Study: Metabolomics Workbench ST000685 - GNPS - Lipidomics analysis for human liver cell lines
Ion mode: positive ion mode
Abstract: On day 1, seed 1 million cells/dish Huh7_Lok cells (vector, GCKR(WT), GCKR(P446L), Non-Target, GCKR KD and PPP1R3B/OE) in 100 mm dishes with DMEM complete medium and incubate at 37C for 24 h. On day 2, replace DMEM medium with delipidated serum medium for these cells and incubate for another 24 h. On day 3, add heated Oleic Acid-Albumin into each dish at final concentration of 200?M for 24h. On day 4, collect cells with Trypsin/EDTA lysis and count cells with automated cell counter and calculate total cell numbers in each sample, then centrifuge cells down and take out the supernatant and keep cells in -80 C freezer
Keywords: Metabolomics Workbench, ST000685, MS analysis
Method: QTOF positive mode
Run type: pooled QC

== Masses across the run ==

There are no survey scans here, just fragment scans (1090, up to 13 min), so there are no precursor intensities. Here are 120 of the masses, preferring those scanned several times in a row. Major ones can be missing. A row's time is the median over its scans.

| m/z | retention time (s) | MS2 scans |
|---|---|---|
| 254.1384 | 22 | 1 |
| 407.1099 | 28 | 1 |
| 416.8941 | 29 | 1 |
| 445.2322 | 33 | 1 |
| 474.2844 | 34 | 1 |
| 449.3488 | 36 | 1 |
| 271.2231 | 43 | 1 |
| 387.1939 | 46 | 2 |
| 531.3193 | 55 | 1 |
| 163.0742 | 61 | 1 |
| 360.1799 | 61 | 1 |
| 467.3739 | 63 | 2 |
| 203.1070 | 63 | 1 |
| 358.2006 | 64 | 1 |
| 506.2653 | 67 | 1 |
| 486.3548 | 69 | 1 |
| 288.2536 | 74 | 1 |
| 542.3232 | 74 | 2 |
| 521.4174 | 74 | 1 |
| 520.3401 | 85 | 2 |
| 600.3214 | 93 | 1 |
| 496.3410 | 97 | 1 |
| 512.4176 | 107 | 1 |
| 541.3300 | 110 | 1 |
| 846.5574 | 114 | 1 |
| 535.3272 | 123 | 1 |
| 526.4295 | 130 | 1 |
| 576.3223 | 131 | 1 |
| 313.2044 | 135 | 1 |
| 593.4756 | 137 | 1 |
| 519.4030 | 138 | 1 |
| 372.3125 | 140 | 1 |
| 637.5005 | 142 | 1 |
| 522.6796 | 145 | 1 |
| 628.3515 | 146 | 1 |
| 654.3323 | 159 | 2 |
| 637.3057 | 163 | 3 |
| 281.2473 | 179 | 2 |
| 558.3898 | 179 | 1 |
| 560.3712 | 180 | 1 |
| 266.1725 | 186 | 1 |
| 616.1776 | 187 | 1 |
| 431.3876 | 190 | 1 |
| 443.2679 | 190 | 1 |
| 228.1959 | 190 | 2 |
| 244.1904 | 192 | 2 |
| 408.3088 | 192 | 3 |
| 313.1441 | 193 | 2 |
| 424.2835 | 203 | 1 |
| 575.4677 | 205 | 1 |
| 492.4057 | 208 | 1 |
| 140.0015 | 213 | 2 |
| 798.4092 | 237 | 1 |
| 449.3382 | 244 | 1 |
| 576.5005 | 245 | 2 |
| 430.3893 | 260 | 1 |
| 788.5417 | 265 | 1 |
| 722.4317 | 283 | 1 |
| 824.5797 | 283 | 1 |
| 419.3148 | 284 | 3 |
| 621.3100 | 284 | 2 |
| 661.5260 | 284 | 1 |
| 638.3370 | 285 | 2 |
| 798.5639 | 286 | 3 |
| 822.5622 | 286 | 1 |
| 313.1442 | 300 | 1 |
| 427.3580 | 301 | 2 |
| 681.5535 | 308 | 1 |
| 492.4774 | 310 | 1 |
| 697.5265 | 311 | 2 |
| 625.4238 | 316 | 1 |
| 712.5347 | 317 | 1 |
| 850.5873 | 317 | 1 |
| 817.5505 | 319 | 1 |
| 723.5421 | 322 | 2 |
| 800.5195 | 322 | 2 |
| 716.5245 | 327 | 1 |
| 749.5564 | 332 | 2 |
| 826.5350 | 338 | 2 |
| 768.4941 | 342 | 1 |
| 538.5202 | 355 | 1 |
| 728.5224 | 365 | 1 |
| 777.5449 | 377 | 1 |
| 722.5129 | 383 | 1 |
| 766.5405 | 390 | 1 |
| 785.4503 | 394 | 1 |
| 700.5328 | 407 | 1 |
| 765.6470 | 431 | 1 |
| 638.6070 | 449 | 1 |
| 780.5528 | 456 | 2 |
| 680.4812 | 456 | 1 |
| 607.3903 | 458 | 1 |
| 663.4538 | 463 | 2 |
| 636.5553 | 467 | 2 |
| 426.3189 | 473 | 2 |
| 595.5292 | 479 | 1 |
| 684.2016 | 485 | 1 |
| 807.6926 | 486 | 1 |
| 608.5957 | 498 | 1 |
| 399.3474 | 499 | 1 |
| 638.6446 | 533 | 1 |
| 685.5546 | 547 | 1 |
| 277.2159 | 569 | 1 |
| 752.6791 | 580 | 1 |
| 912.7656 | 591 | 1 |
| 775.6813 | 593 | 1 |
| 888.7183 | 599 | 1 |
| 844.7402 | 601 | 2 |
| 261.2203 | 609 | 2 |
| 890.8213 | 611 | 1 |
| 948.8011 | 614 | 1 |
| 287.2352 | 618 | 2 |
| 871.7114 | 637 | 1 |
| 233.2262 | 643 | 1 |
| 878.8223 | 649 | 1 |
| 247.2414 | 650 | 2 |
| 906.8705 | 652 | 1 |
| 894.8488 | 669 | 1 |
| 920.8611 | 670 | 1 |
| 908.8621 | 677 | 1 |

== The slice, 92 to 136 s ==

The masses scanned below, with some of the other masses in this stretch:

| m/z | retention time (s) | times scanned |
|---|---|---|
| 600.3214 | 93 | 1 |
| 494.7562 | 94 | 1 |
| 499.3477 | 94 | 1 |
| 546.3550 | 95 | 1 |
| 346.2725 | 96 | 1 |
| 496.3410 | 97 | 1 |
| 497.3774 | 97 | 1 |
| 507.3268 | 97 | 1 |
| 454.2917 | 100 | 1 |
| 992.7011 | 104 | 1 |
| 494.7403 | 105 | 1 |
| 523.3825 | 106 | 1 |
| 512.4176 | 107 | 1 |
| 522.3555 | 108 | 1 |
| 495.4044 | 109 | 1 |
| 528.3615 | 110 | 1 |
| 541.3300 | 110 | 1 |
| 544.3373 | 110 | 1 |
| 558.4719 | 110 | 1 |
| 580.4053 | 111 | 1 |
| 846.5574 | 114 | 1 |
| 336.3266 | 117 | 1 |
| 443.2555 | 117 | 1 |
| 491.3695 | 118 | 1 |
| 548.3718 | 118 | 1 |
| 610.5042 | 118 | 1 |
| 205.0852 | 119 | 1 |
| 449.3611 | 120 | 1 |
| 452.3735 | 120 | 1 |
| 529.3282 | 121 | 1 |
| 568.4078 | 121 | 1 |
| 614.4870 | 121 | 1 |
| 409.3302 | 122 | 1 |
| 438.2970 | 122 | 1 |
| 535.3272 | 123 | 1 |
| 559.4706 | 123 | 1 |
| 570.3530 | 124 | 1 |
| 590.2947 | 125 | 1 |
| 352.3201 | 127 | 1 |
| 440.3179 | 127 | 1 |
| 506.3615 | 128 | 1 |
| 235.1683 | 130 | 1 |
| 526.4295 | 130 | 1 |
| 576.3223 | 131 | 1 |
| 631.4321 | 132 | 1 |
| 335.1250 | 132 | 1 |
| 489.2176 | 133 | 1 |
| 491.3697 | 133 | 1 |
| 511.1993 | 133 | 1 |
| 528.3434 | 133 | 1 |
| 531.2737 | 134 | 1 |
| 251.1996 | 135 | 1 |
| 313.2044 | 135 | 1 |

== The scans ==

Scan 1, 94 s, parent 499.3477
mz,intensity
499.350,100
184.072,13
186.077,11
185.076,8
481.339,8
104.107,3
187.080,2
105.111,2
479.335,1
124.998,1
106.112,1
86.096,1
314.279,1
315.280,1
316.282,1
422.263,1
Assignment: Fragments with one fitting formula: 104.107 C5H14NO+, 86.096 C5H12N+. Possible markers: 104.107 (choline).

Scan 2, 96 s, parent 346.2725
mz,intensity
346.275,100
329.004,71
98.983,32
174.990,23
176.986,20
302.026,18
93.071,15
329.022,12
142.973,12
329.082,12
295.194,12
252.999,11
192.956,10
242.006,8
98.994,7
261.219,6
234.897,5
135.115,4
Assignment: Best ion formula, uncertain: C22H36NO2+. This scan alone may not settle the call. Some main peaks are unassigned, so the spectrum may be mixed.

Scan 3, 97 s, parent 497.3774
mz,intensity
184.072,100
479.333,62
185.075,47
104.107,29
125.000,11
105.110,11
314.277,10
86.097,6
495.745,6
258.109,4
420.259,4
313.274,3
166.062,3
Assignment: Fragments with one fitting formula: 104.107 C5H14NO+, 86.097 C5H12N+. Possible markers: 104.107 (choline).

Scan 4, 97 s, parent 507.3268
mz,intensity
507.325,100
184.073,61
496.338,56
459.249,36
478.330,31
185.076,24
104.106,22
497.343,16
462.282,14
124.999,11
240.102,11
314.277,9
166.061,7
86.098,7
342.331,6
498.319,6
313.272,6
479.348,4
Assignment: Fragments with one fitting formula: 104.106 C5H14NO+. Possible markers: 104.106 (choline).

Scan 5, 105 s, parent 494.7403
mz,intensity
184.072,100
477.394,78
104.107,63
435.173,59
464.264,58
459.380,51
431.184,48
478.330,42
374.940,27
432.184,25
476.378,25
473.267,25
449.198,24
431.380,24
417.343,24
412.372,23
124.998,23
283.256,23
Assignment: Fragments with one fitting formula: 104.107 C5H14NO+. Possible markers: 104.107 (choline).

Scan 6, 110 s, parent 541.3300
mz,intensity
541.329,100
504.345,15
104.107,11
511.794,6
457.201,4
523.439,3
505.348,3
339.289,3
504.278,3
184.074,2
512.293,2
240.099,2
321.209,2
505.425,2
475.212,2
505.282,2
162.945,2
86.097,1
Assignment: Fragments with one fitting formula: 104.107 C5H14NO+, 86.097 C5H12N+. Possible markers: 104.107 (choline).

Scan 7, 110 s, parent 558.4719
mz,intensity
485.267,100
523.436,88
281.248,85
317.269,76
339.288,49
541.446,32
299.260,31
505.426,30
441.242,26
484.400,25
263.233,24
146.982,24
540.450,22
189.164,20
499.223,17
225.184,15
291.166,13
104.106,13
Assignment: Neutral losses: NH3 to 541.446. Fragments with one fitting formula: 104.106 C5H14NO+.

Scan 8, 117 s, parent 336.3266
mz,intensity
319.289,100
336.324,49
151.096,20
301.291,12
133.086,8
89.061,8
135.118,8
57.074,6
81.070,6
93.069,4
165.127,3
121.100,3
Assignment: Best ion formula, uncertain: C22H42NO+.

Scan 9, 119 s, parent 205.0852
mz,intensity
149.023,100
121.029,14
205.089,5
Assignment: [M+H-H2O]+ of C12H14O4; probably Monobutyl phthalate, CCCCOC(=O)c1ccccc1C(=O)O or a near isomer. Confidence 0.86. Likely class: Benzene and substituted derivatives.
Possible structures for C12H14O4 [M+H-H2O]+ (probability):
  Monobutyl phthalate, CCCCOC(=O)c1ccccc1C(=O)O: 0.41
  not listed: 0.59
Peak assignments:
  121.029 C7H5O2+ (C5H8O lost)
  149.023 C8H5O3+ (C4H8 lost)

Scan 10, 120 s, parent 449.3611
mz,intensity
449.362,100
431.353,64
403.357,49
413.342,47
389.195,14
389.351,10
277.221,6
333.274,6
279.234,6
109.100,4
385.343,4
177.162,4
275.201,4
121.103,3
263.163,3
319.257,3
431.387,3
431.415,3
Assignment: Best ion formula, uncertain: C28H49O4+. This ion alone may not settle the call. Confidence 0.62.
Peak assignments:
  109.100 C8H13+
  177.162 C13H21+
  263.163 C16H23O3+
  275.201 C18H27O2+
  403.357 C27H47O2+ (CH2O2 lost)
  413.342 C28H45O2+ (2 H2O lost)
  431.353 C28H47O3+ (H2O lost)
  449.362 C28H49O4+ precursor

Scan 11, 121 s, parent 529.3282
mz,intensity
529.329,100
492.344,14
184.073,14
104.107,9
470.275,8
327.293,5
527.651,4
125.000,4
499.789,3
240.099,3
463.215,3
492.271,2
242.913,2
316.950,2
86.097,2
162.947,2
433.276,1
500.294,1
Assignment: Fragments with one fitting formula: 104.107 C5H14NO+, 86.097 C5H12N+. Possible markers: 104.107 (choline).

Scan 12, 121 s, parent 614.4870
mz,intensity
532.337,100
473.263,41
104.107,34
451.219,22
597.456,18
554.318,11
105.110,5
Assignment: Neutral losses: NH3 to 597.456. Fragments with one fitting formula: 104.107 C5H14NO+. Possible markers: 104.107 (choline).

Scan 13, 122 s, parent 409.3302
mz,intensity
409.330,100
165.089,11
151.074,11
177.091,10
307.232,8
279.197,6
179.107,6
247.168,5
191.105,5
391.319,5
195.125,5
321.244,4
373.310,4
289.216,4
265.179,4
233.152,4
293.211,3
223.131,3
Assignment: Neutral losses: H2O to 391.319.

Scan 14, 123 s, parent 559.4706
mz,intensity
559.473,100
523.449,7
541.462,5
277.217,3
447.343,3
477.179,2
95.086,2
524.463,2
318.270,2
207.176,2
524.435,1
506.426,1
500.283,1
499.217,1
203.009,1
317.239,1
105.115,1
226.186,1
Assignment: Neutral losses: 2 H2O to 523.449. Fragments with one fitting formula: 95.086 C7H11+.

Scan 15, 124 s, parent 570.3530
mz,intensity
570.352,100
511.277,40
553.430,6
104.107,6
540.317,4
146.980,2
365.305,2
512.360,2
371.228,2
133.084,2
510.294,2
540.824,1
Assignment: Likely formula C28H54NO7P ([M+Na]+, ion C28H54NNaO7P+). Confidence 0.96. Likely class: Glycerophospholipids.
Peak assignments:
  104.107 C5H14NO+
  365.305 C23H41O3+
  511.277 C25H45NaO7P+ (C3H9N lost)
  570.352 C28H54NNaO7P+ precursor

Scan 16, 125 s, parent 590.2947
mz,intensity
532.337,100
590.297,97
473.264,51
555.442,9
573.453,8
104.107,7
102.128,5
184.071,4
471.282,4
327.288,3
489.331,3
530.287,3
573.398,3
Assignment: Fragments with one fitting formula: 104.107 C5H14NO+, 102.128 C6H16N+.

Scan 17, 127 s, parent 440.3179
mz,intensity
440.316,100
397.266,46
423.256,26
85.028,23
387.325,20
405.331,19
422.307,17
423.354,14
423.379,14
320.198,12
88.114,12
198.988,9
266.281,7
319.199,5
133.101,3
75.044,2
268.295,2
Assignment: Neutral losses: H2O to 422.307. Fragments with one fitting formula: 133.101 C10H13+, 85.028 C4H5O2+, 75.044 C3H7O2+.

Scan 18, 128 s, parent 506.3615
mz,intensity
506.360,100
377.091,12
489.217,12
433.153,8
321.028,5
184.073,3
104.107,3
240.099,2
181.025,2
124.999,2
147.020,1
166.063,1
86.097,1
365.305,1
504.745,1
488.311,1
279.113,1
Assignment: Likely formula C26H52NO6P ([M+H]+, ion C26H53NO6P+).

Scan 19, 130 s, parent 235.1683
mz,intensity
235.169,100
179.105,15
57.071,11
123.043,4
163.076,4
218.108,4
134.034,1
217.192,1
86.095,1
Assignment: [M+H]+ of C15H22O2, probably 3,5-Ditert-butyl-4-hydroxybenzaldehyde, CC(C)(C)c1cc(C=O)cc(C(C)(C)C)c1O.

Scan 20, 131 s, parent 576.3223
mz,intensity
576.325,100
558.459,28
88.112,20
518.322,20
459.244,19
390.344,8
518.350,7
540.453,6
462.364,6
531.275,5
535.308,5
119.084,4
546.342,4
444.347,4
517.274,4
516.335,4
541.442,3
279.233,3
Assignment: Fragments with one fitting formula: 88.112 C5H14N+.

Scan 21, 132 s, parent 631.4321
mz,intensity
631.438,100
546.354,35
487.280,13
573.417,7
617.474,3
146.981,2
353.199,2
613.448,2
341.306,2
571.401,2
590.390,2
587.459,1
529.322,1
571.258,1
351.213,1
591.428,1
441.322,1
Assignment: Candidate ion formulas, none certain: C36H59N2O7+ 0.11.

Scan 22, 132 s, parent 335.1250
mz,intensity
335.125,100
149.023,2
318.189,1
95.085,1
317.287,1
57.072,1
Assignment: [M+Na]+ of C19H20O4; probably Benzyl butyl phthalate, CCCCOC(=O)c1ccccc1C(=O)OCc1ccccc1 or a near isomer. Confidence 0.78. Likely class: Benzene and substituted derivatives. This ion alone may not settle the call.
Peak assignments:
  95.085 C7H11+
  149.023 C8H5O3+
  335.125 C19H20NaO4+ precursor

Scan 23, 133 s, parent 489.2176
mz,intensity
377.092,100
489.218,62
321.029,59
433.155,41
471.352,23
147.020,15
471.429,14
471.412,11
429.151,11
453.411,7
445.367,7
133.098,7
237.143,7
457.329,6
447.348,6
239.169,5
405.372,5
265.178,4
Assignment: Best ion formula, uncertain: C23H39O7P2+. This ion alone may not settle the call. Confidence 0.70.
Peak assignments:
  147.020 C5H8O3P+
  265.178 C16H25O3+
  321.029 C11H15O7P2+
  377.092 C15H23O7P2+
  433.155 C19H31O7P2+ (C4H8 lost)
  489.218 C23H39O7P2+ precursor

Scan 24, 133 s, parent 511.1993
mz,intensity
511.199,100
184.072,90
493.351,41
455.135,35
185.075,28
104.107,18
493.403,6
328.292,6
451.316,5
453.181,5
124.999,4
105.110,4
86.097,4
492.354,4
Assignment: Neutral losses: C4H8 to 455.135. Fragments with one fitting formula: 104.107 C5H14NO+. Possible markers: 104.107 (choline).

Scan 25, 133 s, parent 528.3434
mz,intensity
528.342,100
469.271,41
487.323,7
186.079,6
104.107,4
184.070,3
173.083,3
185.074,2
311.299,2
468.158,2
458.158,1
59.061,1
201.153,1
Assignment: Ion formula C26H52NNaO6P+; adduct and structure open. This ion alone may not settle the call.

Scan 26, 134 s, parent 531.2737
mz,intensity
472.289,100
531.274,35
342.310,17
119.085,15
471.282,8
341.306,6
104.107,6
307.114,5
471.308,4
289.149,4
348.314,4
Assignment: Fragments with one fitting formula: 119.085 C9H11+, 104.107 C5H14NO+.

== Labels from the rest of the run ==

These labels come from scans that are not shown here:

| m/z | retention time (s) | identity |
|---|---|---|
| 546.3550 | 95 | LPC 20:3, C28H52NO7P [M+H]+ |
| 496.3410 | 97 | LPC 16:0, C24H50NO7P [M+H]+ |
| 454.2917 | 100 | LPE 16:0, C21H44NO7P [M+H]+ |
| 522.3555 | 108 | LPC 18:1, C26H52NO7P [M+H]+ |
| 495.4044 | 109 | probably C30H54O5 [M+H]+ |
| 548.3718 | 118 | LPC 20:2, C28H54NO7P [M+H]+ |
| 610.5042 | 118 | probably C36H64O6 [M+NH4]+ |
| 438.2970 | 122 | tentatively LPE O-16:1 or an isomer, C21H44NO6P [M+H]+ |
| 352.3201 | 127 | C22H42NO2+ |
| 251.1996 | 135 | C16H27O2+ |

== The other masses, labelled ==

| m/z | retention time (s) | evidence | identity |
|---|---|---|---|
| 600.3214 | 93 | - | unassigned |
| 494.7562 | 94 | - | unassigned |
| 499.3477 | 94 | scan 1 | unassigned |
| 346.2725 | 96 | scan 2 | tentatively C22H36NO2+ (the spectrum may be mixed) |
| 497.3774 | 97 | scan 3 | unassigned |
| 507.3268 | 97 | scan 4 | unassigned |
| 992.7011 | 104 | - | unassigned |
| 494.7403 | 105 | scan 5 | unassigned |
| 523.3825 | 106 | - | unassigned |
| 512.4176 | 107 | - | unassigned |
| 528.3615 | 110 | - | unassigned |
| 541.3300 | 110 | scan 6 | unassigned |
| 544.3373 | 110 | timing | probably [M+Na]+ of the molecule that gives 522.3555 (LPC 18:1) |
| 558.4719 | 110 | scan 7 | unassigned |
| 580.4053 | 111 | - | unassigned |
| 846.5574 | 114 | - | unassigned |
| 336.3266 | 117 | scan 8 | tentatively C22H42NO+ |
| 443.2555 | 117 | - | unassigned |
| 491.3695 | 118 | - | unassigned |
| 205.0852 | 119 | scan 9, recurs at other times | likely Monobutyl phthalate or an isomer, C12H14O4 [M+H-H2O]+, usually a lab contaminant (perhaps background, or a peak's tail) |
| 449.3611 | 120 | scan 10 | tentatively C28H49O4+ |
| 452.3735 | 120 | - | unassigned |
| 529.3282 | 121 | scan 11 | unassigned |
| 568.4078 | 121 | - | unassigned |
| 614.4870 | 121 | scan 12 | unassigned |
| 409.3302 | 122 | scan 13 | unassigned |
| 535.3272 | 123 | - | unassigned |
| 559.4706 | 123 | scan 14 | unassigned |
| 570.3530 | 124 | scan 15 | probably C28H54NO7P [M+Na]+ |
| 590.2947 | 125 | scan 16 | unassigned |
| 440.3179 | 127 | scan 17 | unassigned |
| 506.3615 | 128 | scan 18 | probably C26H52NO6P [M+H]+ |
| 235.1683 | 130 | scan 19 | likely 3,5-Ditert-butyl-4-hydroxybenzaldehyde, C15H22O2 [M+H]+, usually a lab contaminant |
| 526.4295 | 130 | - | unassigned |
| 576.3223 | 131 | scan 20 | unassigned |
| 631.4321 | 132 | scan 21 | unassigned |
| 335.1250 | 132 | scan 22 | likely Benzyl butyl phthalate or an isomer, C19H20O4 [M+Na]+, usually a lab contaminant |
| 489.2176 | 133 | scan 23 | tentatively C23H39O7P2+ |
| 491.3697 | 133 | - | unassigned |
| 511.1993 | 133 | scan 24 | unassigned |
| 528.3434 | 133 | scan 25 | probably C26H52NNaO6P+ |
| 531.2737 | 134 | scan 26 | unassigned |
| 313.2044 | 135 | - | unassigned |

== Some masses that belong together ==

- At 108 s, 2 masses probably come from one molecule, LPC 18:1 (C26H52NO7P): 522.3555 [M+H]+ and 544.3373 [M+Na]+.